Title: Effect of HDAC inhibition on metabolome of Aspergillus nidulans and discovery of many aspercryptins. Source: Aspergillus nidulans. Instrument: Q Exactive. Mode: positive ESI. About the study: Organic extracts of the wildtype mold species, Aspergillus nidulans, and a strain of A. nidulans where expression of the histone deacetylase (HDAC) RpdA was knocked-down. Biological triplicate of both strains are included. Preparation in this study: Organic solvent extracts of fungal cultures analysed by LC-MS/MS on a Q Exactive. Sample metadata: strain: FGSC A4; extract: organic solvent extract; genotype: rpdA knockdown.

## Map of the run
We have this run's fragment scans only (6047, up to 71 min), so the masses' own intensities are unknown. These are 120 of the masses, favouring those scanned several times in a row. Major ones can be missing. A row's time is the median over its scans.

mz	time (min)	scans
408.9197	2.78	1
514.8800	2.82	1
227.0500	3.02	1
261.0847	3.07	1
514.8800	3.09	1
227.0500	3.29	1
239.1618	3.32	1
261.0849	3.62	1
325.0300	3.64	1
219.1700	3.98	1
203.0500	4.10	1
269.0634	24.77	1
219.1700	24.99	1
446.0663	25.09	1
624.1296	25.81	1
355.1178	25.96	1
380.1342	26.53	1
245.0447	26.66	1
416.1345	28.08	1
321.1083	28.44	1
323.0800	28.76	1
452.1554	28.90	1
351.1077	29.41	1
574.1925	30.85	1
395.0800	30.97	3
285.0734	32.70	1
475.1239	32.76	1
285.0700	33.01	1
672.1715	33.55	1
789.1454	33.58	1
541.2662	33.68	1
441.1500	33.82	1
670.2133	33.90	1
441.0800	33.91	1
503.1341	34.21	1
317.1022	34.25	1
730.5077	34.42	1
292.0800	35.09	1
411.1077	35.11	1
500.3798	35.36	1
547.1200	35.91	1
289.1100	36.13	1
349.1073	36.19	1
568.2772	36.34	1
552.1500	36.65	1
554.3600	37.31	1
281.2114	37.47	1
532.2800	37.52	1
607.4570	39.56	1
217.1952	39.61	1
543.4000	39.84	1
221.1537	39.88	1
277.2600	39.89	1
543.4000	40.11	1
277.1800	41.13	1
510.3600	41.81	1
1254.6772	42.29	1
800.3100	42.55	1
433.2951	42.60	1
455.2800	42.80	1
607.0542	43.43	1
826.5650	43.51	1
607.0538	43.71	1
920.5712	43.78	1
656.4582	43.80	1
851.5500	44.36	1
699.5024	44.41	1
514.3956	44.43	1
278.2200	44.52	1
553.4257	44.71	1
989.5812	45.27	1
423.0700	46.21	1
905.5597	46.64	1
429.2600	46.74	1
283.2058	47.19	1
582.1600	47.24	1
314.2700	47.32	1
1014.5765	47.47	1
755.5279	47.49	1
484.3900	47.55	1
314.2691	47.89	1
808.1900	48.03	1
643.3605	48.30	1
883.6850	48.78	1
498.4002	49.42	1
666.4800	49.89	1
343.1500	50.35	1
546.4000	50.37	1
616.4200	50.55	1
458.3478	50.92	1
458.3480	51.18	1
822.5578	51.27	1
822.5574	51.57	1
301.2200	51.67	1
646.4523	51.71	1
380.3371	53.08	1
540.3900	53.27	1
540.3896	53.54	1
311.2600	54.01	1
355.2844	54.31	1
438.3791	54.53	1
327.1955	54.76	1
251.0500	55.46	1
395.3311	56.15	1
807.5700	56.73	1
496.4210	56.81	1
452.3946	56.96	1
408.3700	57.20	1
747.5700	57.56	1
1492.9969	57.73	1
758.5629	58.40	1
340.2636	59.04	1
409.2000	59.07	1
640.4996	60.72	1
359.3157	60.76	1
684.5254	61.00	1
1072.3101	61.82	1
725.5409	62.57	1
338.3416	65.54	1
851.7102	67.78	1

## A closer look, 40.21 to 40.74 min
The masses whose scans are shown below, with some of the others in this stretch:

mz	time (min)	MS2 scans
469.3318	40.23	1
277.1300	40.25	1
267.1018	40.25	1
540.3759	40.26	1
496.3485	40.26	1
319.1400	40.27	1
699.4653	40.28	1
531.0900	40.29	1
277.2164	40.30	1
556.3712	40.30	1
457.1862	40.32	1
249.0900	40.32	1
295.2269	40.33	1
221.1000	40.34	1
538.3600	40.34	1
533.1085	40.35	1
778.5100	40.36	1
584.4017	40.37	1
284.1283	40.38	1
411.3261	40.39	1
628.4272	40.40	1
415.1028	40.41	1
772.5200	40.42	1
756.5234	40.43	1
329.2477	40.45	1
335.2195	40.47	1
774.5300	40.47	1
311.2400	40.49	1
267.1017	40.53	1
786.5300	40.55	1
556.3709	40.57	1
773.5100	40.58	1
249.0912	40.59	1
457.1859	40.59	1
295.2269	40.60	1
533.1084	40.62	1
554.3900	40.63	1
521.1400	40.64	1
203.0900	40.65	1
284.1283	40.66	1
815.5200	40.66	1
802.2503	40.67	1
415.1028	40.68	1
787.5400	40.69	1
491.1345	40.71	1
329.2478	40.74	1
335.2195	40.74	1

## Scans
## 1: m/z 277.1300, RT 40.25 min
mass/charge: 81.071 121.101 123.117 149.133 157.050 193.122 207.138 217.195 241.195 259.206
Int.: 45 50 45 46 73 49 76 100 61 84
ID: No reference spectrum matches. Formula: undetermined. Low-mass fragments fit 123.117 C9H15+, 121.101 C9H13+, 81.071 C6H9+.

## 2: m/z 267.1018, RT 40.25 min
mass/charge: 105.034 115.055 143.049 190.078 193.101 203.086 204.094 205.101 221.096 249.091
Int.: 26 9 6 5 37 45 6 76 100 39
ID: Composition C17H15O3+; not identified further. Estimated probability 1.00. Class: Dihydrofurans.
Peaks:
- 105.034: C7H5O+
- 115.055: C9H7+
- 143.049: C10H7O+
- 193.101: C15H13+ (C2H2O3 lost)
- 203.086: C16H11+ (CH2O2 + H2O lost)
- 205.101: C16H13+ (CH2O3 lost)
- 221.096: C16H13O+ (CH2O2 lost)
- 249.091: C17H13O2+ (H2O lost)

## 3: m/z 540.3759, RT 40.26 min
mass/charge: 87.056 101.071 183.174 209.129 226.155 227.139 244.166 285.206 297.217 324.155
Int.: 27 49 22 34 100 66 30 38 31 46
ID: Tentatively CCCCCCCCCCCC(=O)NC(CC(N)=O)C(=O)NC(CCC(N)=O)C(=O)NC(C=O)CC(C)C or a related isomer (C27H49N5O6, [M+H]+). Estimated probability 0.57. Class: Carboxylic acids and derivatives.
Peaks:
- 87.056: C3H7N2O+
- 101.071: C4H9N2O+
- 183.174: C12H23O+
- 209.129: C11H17N2O2+
- 226.155: C11H20N3O2+
- 227.139: C11H19N2O3+
- 244.166: C11H22N3O3+
- 285.206: C16H29O4+
- 297.217: C16H29N2O3+
- 324.155: C15H22N3O5+

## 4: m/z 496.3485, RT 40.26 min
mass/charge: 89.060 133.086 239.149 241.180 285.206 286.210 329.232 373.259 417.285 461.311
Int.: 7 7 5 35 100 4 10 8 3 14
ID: Likely formula C24H46O9 ([M+NH4]+, ion C24H50NO9+). Much of the strong signal is not assigned to this ion.

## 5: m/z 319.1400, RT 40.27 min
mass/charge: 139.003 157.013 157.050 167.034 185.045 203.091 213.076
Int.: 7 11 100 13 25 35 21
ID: Neutral formula C14H22O8 ([M+H]+); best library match Acetyltriethyl citrate, SMILES CCOC(=O)CC(CC(=O)OCC)(OC(C)=O)C(=O)OCC. Regioisomers cannot be ruled out by MS2. (Carboxylic acids and derivatives).
Peaks:
- 157.013: C6H5O5+
- 157.050: C7H9O4+
- 167.034: C8H7O4+
- 185.045: C8H9O5+
- 203.091: C9H15O5+
- 213.076: C10H13O5+

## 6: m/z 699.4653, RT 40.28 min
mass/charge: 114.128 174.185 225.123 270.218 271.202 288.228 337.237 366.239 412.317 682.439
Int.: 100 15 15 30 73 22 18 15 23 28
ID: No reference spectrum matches. Formula: undetermined. Low-mass fragments fit 174.185 C10H24NO+, 114.128 C7H16N+.

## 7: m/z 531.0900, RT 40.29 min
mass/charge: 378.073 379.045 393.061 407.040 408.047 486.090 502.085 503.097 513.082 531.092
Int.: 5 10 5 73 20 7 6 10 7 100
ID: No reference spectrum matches. Candidate ion formulas, none certain: C26H20NaO11+, score 0.70; C22H24ClO13+, score 0.17. Top candidate: [M+Na]+ of C26H20O11. If C26H20NaO11+: fragment formulas: 513.082 C26H18NaO10+, 503.097 C25H20NaO10+. Losses from the precursor: H2O to 513.082, CO to 503.097.

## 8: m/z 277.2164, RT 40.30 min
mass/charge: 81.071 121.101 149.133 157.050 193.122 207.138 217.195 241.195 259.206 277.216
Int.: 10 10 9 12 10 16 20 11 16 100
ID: Composition C18H29O2+; not identified further. Estimated probability 1.00.
Peaks:
- 81.071: C6H9+
- 121.101: C9H13+
- 149.133: C11H17+
- 193.122: C12H17O2+ (C6H12 lost)
- 207.138: C13H19O2+ (C5H10 lost)
- 217.195: C16H25+ (C2H4O2 lost)
- 241.195: C18H25+ (2 H2O lost)
- 259.206: C18H27O+ (H2O lost)
- 277.216: precursor

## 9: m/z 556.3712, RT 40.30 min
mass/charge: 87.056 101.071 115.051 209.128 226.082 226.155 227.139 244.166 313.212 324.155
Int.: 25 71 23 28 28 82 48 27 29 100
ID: Likely formula C27H49N5O7 ([M+H]+, ion C27H50N5O7+). Estimated probability 0.92. Class: Carboxylic acids and derivatives.
Candidates for C27H49N5O7 [M+H]+, with the chance of each:
- CCCCCCCCCC(O)CC(=O)NC(CC(N)=O)C(=O)NC(CCC(N)=O)C(=O)NC(C=O)CC(C)C (46%)
- CC(C)CC(C=O)NC(=O)C(CCC(N)=O)NC(=O)C(CC(N)=O)NC(=O)CCCCCCCCCCCO (7%)
- CCCCCCCCCCC(O)C(=O)NC(CC(N)=O)C(=O)NC(CCC(N)=O)C(=O)NC(C=O)CC(C)C (5%)
- other (42%)
Peaks:
- 87.056: C3H7N2O+
- 101.071: C4H9N2O+
- 115.051: C4H7N2O2+
- 209.128: C11H17N2O2+
- 226.082: C9H12N3O4+
- 226.155: C11H20N3O2+
- 227.139: C11H19N2O3+
- 244.166: C11H22N3O3+
- 324.155: C15H22N3O5+

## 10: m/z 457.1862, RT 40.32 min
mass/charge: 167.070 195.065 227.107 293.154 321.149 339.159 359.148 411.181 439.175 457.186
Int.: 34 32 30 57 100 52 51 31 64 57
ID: Composition C25H29O8+; not identified further. Estimated probability 1.00.
Candidates for C25H28O8 [M+H]+, with the chance of each:
- Brasilianoid I, C=C1C2(C)OC(=O)C3(O)C(C)OC(=O)C13C1(C)CCC3(C=CC(=O)OC3(C)C)C(C)=C1C2=O (11%)
- Dehydroaustinol, C=C1C2(C=CC(=O)OC2(C)C)CCC2(C)C13OC14C(=O)OC(C)(C(=C)C12C(=O)OC4C)C3O (8%)
- other (81%)
Peaks:
- 167.070: C9H11O3+
- 195.065: C10H11O4+
- 227.107: C15H15O2+
- 293.154: C20H21O2+
- 321.149: C21H21O3+
- 339.159: C21H23O4+
- 411.181: C24H27O6+ (CH2O2 lost)
- 439.175: C25H27O7+ (H2O lost)
- 457.186: precursor

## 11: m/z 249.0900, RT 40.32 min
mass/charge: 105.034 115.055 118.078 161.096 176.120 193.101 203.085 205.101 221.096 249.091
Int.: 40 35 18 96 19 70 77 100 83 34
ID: Composition C17H13O2+; not identified further. Estimated probability 0.99.
Peaks:
- 105.034: C7H5O+
- 115.055: C9H7+
- 193.101: C15H13+ (C2O2 lost)
- 203.085: C16H11+ (CH2O2 lost)
- 205.101: C16H13+ (CO2 lost)
- 221.096: C16H13O+ (CO lost)
- 249.091: precursor

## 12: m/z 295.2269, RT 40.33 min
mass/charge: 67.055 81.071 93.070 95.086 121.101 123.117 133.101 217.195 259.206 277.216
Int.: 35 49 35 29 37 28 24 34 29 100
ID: Composition C18H31O3+; not identified further. Estimated probability 1.00.
Peaks:
- 67.055: C5H7+
- 81.071: C6H9+
- 93.070: C7H9+
- 95.086: C7H11+
- 121.101: C9H13+
- 123.117: C9H15+
- 133.101: C10H13+
- 217.195: C16H25+ (C2H6O3 lost)
- 259.206: C18H27O+ (2 H2O lost)
- 277.216: C18H29O2+ (H2O lost)

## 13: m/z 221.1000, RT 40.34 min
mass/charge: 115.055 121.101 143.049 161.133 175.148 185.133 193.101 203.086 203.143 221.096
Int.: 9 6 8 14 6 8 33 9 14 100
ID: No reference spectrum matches. Formula: undetermined. Low-mass fragments fit 161.133 C12H17+, 121.101 C9H13+, 115.055 C9H7+.

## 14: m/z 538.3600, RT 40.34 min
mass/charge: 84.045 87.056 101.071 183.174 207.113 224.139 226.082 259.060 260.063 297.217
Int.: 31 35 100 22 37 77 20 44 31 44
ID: Composition C27H48N5O6+; not identified further. Another ion of the same compound would help confirm this. Estimated probability 0.91.
Peaks:
- 84.045: C4H6NO+
- 87.056: C3H7N2O+
- 101.071: C4H9N2O+
- 183.174: C12H23O+
- 207.113: C11H15N2O2+
- 224.139: C11H18N3O2+
- 226.082: C9H12N3O4+
- 259.060: C14H11O5+
- 260.063: C7H10N5O6+

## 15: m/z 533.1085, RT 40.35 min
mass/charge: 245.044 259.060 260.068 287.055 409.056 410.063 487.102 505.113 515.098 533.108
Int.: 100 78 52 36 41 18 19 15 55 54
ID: Likely formula C28H20O11 ([M+H]+, ion C28H21O11+). Estimated probability 0.98.
Candidates for C28H20O11 [M+H]+, with the chance of each:
- CC1CC(=O)c2c(cc3c(-c4c(O)cc(O)c5c(O)c6c(=O)cc(CO)oc6cc45)c(O)cc(O)c3c2O)O1 (16%)
- other (84%)
Peaks:
- 245.044: C13H9O5+
- 259.060: C14H11O5+
- 260.068: C14H12O5+•
- 287.055: C15H11O6+
- 409.056: C21H13O9+
- 487.102: C27H19O9+ (CH2O2 lost)
- 505.113: C27H21O10+ (CO lost)
- 515.098: C28H19O10+ (H2O lost)
- 533.108: precursor

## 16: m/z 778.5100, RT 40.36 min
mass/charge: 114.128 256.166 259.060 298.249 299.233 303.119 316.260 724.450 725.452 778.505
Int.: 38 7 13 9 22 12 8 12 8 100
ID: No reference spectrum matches. Formula: undetermined. Low-mass fragments fit 114.128 C7H16N+.

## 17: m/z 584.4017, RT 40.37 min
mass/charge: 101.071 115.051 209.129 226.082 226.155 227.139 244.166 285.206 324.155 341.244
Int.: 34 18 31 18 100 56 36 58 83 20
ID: Tentatively CCCCCCCCCCCC(O)CC(=O)NC(CC(N)=O)C(=O)NC(CCC(N)=O)C(=O)NC(C=O)CC(C)C or a related isomer (C29H53N5O7, [M+H]+). Estimated probability 0.51. Class: Carboxylic acids and derivatives.
Candidates for C29H53N5O7 [M+H]+, with the chance of each:
- CCCCCCCCCCCC(O)CC(=O)NC(CC(N)=O)C(=O)NC(CCC(N)=O)C(=O)NC(C=O)CC(C)C (32%)
- other (68%)
Peaks:
- 101.071: C4H9N2O+
- 115.051: C4H7N2O2+
- 209.129: C11H17N2O2+
- 226.082: C9H12N3O4+
- 226.155: C11H20N3O2+
- 227.139: C11H19N2O3+
- 244.166: C11H22N3O3+
- 324.155: C15H22N3O5+

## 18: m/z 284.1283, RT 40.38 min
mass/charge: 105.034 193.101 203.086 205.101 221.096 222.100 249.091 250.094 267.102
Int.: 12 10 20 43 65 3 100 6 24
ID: Composition C17H18NO3+; not identified further. Estimated probability 1.00.
Peaks:
- 105.034: C7H5O+
- 193.101: C15H13+ (C2H5NO3 lost)
- 203.086: C16H11+
- 205.101: C16H13+ (CH5NO3 lost)
- 221.096: C16H13O+ (CH5NO2 lost)
- 249.091: C17H13O2+ (H2O + NH3 lost)
- 267.102: C17H15O3+ (NH3 lost)

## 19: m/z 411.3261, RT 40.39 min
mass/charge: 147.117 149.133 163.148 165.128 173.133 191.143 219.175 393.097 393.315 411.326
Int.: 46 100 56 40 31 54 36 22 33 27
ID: Composition C28H43O2+; not identified further. Estimated probability 1.00.
Peaks:
- 147.117: C11H15+
- 149.133: C11H17+
- 163.148: C12H19+
- 165.128: C11H17O+
- 173.133: C13H17+
- 191.143: C13H19O+
- 219.175: C15H23O+
- 393.315: C28H41O+ (H2O lost)
- 411.326: precursor

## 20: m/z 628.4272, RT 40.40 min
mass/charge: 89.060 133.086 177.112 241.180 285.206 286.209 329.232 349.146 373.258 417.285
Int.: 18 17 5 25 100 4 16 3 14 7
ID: Likely formula C30H58O12 ([M+NH4]+, ion C30H62NO12+).

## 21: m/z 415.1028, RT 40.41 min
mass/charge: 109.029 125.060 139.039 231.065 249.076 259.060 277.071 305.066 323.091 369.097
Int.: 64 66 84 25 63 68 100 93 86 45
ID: Composition C21H19O9+; not identified further. Estimated probability 0.99. Class: Benzene and substituted derivatives.
Peaks:
- 109.029: C6H5O2+
- 125.060: C7H9O2+
- 139.039: C7H7O3+
- 231.065: C13H11O4+
- 249.076: C13H13O5+
- 259.060: C14H11O5+
- 277.071: C14H13O6+
- 305.066: C15H13O7+
- 323.091: C19H15O5+ (C2H4O4 lost)

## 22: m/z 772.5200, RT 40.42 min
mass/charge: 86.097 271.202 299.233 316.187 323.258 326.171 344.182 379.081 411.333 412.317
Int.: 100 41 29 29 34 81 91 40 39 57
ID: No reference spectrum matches. Formula: undetermined. Low-mass fragments fit 86.097 C5H12N+.

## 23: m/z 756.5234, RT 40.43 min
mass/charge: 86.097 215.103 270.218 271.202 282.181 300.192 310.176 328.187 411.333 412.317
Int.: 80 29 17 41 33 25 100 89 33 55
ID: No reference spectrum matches. Formula: undetermined. Low-mass fragments fit 86.097 C5H12N+. Often a marker: 86.097 (leucine or isoleucine immonium); isomers are possible.

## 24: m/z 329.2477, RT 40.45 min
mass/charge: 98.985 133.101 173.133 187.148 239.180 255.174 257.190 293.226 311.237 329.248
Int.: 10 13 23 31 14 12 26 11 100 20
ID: Composition C22H33O2+; not identified further. Estimated probability 0.99.
Peaks:
- 133.101: C10H13+
- 173.133: C13H17+
- 187.148: C14H19+
- 239.180: C18H23+ (C4H10O2 lost)
- 255.174: C18H23O+ (C4H10O lost)
- 257.190: C18H25O+ (C4H8O lost)
- 293.226: C22H29+ (2 H2O lost)
- 311.237: C22H31O+ (H2O lost)
- 329.248: precursor

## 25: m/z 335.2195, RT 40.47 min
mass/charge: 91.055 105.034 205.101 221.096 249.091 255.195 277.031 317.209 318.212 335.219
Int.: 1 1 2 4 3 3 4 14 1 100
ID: Likely formula C18H32O4 ([M+Na]+, ion C18H32NaO4+). Estimated probability 0.99.
Peaks:
- 91.055: C7H7+
- 105.034: C7H5O+
- 255.195: C15H27O3+ (C3H5NaO lost)
- 317.209: C18H30NaO3+ (H2O lost)
- 335.219: precursor

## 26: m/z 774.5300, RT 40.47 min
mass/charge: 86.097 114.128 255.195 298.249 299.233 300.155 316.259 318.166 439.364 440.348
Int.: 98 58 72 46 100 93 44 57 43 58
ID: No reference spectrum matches. Formula: undetermined. Low-mass fragments fit 114.128 C7H16N+, 86.097 C5H12N+.

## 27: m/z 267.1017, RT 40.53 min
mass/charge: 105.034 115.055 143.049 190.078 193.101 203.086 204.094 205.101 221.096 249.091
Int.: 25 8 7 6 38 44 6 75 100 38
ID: Composition C17H15O3+; not identified further. Estimated probability 1.00.
Peaks:
- 105.034: C7H5O+
- 115.055: C9H7+
- 143.049: C10H7O+
- 193.101: C15H13+ (C2H2O3 lost)
- 203.086: C16H11+ (CH2O2 + H2O lost)
- 205.101: C16H13+ (CH2O3 lost)
- 221.096: C16H13O+ (CH2O2 lost)
- 249.091: C17H13O2+ (H2O lost)

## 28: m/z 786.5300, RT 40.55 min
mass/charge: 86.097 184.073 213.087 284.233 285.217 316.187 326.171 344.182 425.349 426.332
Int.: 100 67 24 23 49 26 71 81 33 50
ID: Tentative composition C42H77NO10P+. This scan alone may not settle the call.

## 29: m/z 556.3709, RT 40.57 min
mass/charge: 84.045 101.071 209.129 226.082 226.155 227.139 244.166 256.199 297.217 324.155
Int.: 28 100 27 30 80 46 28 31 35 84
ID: Likely formula C27H49N5O7 ([M+H]+, ion C27H50N5O7+). Estimated probability 0.90. Class: Carboxylic acids and derivatives.
Candidates for C27H49N5O7 [M+H]+, with the chance of each:
- CCCCCCCCCC(O)CC(=O)NC(CC(N)=O)C(=O)NC(CCC(N)=O)C(=O)NC(C=O)CC(C)C (46%)
- CC(C)CC(C=O)NC(=O)C(CCC(N)=O)NC(=O)C(CC(N)=O)NC(=O)CCCCCCCCCCCO (7%)
- CCCCCCCCCCC(O)C(=O)NC(CC(N)=O)C(=O)NC(CCC(N)=O)C(=O)NC(C=O)CC(C)C (5%)
- other (42%)
Peaks:
- 84.045: C4H6NO+
- 101.071: C4H9N2O+
- 209.129: C11H17N2O2+
- 226.082: C9H12N3O4+
- 226.155: C11H20N3O2+
- 227.139: C11H19N2O3+
- 244.166: C11H22N3O3+
- 297.217: C16H29N2O3+
- 324.155: C15H22N3O5+

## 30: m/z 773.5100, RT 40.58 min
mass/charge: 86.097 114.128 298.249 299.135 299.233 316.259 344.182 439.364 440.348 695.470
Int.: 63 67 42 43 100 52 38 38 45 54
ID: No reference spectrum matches. Formula: undetermined. Low-mass fragments fit 114.128 C7H16N+, 86.097 C5H12N+.

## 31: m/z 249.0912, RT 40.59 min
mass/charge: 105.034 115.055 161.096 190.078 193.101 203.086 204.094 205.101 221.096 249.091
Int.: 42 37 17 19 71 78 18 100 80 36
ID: Composition C17H13O2+; not identified further. Estimated probability 0.99.
Peaks:
- 105.034: C7H5O+
- 115.055: C9H7+
- 190.078: C15H10+•
- 193.101: C15H13+ (C2O2 lost)
- 203.086: C16H11+ (CH2O2 lost)
- 204.094: C16H12+•
- 205.101: C16H13+ (CO2 lost)
- 221.096: C16H13O+ (CO lost)
- 249.091: precursor

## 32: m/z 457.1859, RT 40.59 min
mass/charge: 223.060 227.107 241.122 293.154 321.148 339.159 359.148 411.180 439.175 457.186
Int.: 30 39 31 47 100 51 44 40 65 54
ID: Composition C25H29O8+; not identified further. Estimated probability 1.00.
Peaks:
- 223.060: C11H11O5+
- 227.107: C15H15O2+
- 241.122: C16H17O2+
- 293.154: C20H21O2+
- 321.148: C21H21O3+
- 339.159: C21H23O4+
- 411.180: C24H27O6+ (CH2O2 lost)
- 439.175: C25H27O7+ (H2O lost)
- 457.186: precursor

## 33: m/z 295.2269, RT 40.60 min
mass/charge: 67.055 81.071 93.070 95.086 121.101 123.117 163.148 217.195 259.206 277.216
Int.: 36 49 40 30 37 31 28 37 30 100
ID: Composition C18H31O3+; not identified further. Estimated probability 1.00.
Peaks:
- 67.055: C5H7+
- 81.071: C6H9+
- 93.070: C7H9+
- 95.086: C7H11+
- 121.101: C9H13+
- 123.117: C9H15+
- 163.148: C12H19+
- 217.195: C16H25+ (C2H6O3 lost)
- 259.206: C18H27O+ (2 H2O lost)
- 277.216: C18H29O2+ (H2O lost)

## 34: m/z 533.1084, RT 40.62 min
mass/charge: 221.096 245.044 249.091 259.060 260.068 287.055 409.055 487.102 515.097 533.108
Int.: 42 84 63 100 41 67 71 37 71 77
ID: Likely formula C28H20O11 ([M+H]+, ion C28H21O11+). Estimated probability 0.96.
Candidates for C28H20O11 [M+H]+, with the chance of each:
- CC1CC(=O)c2c(cc3c(-c4c(O)cc(O)c5c(O)c6c(=O)cc(CO)oc6cc45)c(O)cc(O)c3c2O)O1 (16%)
- other (84%)
Peaks:
- 221.096: C16H13O+
- 245.044: C13H9O5+
- 249.091: C17H13O2+
- 259.060: C14H11O5+
- 260.068: C14H12O5+•
- 409.055: C21H13O9+
- 515.097: C28H19O10+ (H2O lost)
- 533.108: precursor

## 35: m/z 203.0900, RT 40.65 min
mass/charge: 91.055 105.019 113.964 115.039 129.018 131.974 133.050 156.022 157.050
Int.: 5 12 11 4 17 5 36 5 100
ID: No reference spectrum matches. Formula: undetermined. Losses from the precursor: C2H6O to 157.050. Low-mass fragments fit 105.019 C3H5O4+, 91.055 C7H7+.

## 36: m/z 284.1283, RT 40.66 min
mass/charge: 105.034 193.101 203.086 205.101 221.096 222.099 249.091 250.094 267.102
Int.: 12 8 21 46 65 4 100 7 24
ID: Composition C17H18NO3+; not identified further. Estimated probability 1.00.
Peaks:
- 105.034: C7H5O+
- 193.101: C15H13+ (C2H5NO3 lost)
- 203.086: C16H11+
- 205.101: C16H13+ (CH5NO3 lost)
- 221.096: C16H13O+ (CH5NO2 lost)
- 249.091: C17H13O2+ (H2O + NH3 lost)
- 267.102: C17H15O3+ (NH3 lost)

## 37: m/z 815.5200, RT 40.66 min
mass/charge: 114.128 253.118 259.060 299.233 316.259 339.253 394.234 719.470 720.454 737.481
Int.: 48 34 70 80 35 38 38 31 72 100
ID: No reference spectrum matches. Formula: undetermined. Low-mass fragments fit 114.128 C7H16N+.

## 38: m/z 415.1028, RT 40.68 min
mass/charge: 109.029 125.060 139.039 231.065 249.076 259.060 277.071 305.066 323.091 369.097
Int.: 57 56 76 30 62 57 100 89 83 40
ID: Composition C21H19O9+; not identified further. Estimated probability 0.99. Class: Benzene and substituted derivatives.
Peaks:
- 109.029: C6H5O2+
- 125.060: C7H9O2+
- 139.039: C7H7O3+
- 231.065: C13H11O4+
- 249.076: C13H13O5+
- 259.060: C14H11O5+
- 277.071: C14H13O6+
- 305.066: C15H13O7+
- 323.091: C19H15O5+ (C2H4O4 lost)
- 369.097: C20H17O7+ (CH2O2 lost)

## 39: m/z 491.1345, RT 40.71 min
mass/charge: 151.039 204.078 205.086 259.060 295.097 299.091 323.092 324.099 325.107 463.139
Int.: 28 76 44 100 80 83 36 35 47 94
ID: Tentative composition C27H23O9+. Estimated probability 0.79.
Peaks:
- 151.039: C8H7O3+
- 204.078: C12H12O3+•
- 205.086: C12H13O3+
- 259.060: C14H11O5+
- 295.097: C18H15O4+
- 299.091: C17H15O5+
- 323.092: C19H15O5+
- 324.099: C19H16O5+•
- 325.107: C19H17O5+
- 463.139: C26H23O8+ (CO lost)

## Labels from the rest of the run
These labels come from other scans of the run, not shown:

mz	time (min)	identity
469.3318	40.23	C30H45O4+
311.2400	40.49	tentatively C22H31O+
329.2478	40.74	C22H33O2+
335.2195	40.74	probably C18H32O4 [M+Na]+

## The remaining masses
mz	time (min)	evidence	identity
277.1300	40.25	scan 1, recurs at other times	no label (perhaps background, or a peak's tail)
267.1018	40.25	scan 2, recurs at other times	C17H15O3+ (perhaps background, or a peak's tail)
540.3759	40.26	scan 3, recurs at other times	tentatively CCCCCCCCCCCC(=O)NC(CC(N)=O)C(=O)NC(CCC(N)=O)C(=O)NC(C=O)CC(C)C or an isomer, C27H49N5O6 [M+H]+ (perhaps background, or a peak's tail)
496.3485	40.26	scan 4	probably C24H46O9 [M+NH4]+ (the spectrum may be mixed)
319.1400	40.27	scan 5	putatively Acetyltriethyl citrate, C14H22O8 [M+H]+, usually a lab contaminant
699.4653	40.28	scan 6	no label
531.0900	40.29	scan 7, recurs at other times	no label (perhaps background, or a peak's tail)
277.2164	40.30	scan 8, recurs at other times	C18H29O2+ (perhaps background, or a peak's tail)
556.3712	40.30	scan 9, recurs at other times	probably C27H49N5O7 [M+H]+ (perhaps background, or a peak's tail)
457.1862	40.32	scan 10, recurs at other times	C25H29O8+ (perhaps background, or a peak's tail)
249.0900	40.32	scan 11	C17H13O2+
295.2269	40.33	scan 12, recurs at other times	C18H31O3+ (perhaps background, or a peak's tail)
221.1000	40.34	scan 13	no label
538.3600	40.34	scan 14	probably C27H48N5O6+
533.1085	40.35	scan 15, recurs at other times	probably C28H20O11 [M+H]+ (perhaps background, or a peak's tail)
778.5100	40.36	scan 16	no label
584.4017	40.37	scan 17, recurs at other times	tentatively CCCCCCCCCCCC(O)CC(=O)NC(CC(N)=O)C(=O)NC(CCC(N)=O)C(=O)NC(C=O)CC(C)C or an isomer, C29H53N5O7 [M+H]+ (perhaps background, or a peak's tail)
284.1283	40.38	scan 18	C17H18NO3+
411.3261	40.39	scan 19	C28H43O2+
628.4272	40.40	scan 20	probably C30H58O12 [M+NH4]+
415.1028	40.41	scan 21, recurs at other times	C21H19O9+ (perhaps background, or a peak's tail)
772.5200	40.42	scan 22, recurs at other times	no label (perhaps background, or a peak's tail)
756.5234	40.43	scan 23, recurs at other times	no label (perhaps background, or a peak's tail)
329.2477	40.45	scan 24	C22H33O2+
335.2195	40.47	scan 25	probably C18H32O4 [M+Na]+
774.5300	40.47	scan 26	no label
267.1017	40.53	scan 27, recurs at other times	C17H15O3+ (perhaps background, or a peak's tail)
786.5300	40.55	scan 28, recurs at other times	tentatively C42H77NO10P+ (perhaps background, or a peak's tail)
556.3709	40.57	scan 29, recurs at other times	probably C27H49N5O7 [M+H]+ (perhaps background, or a peak's tail)
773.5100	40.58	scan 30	no label
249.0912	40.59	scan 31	C17H13O2+
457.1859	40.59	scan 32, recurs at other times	C25H29O8+ (perhaps background, or a peak's tail)
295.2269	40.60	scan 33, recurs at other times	C18H31O3+ (perhaps background, or a peak's tail)
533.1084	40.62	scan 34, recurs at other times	probably C28H20O11 [M+H]+ (perhaps background, or a peak's tail)
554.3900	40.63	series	likely a PEG-type polymer or detergent, in a series with steps of C2H4O
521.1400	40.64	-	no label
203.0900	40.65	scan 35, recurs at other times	no label (perhaps background, or a peak's tail)
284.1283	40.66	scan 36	C17H18NO3+
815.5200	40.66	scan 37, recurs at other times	no label (perhaps background, or a peak's tail)
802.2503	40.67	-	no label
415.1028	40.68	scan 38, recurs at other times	C21H19O9+ (perhaps background, or a peak's tail)
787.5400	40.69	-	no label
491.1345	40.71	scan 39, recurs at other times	tentatively C27H23O9+ (perhaps background, or a peak's tail)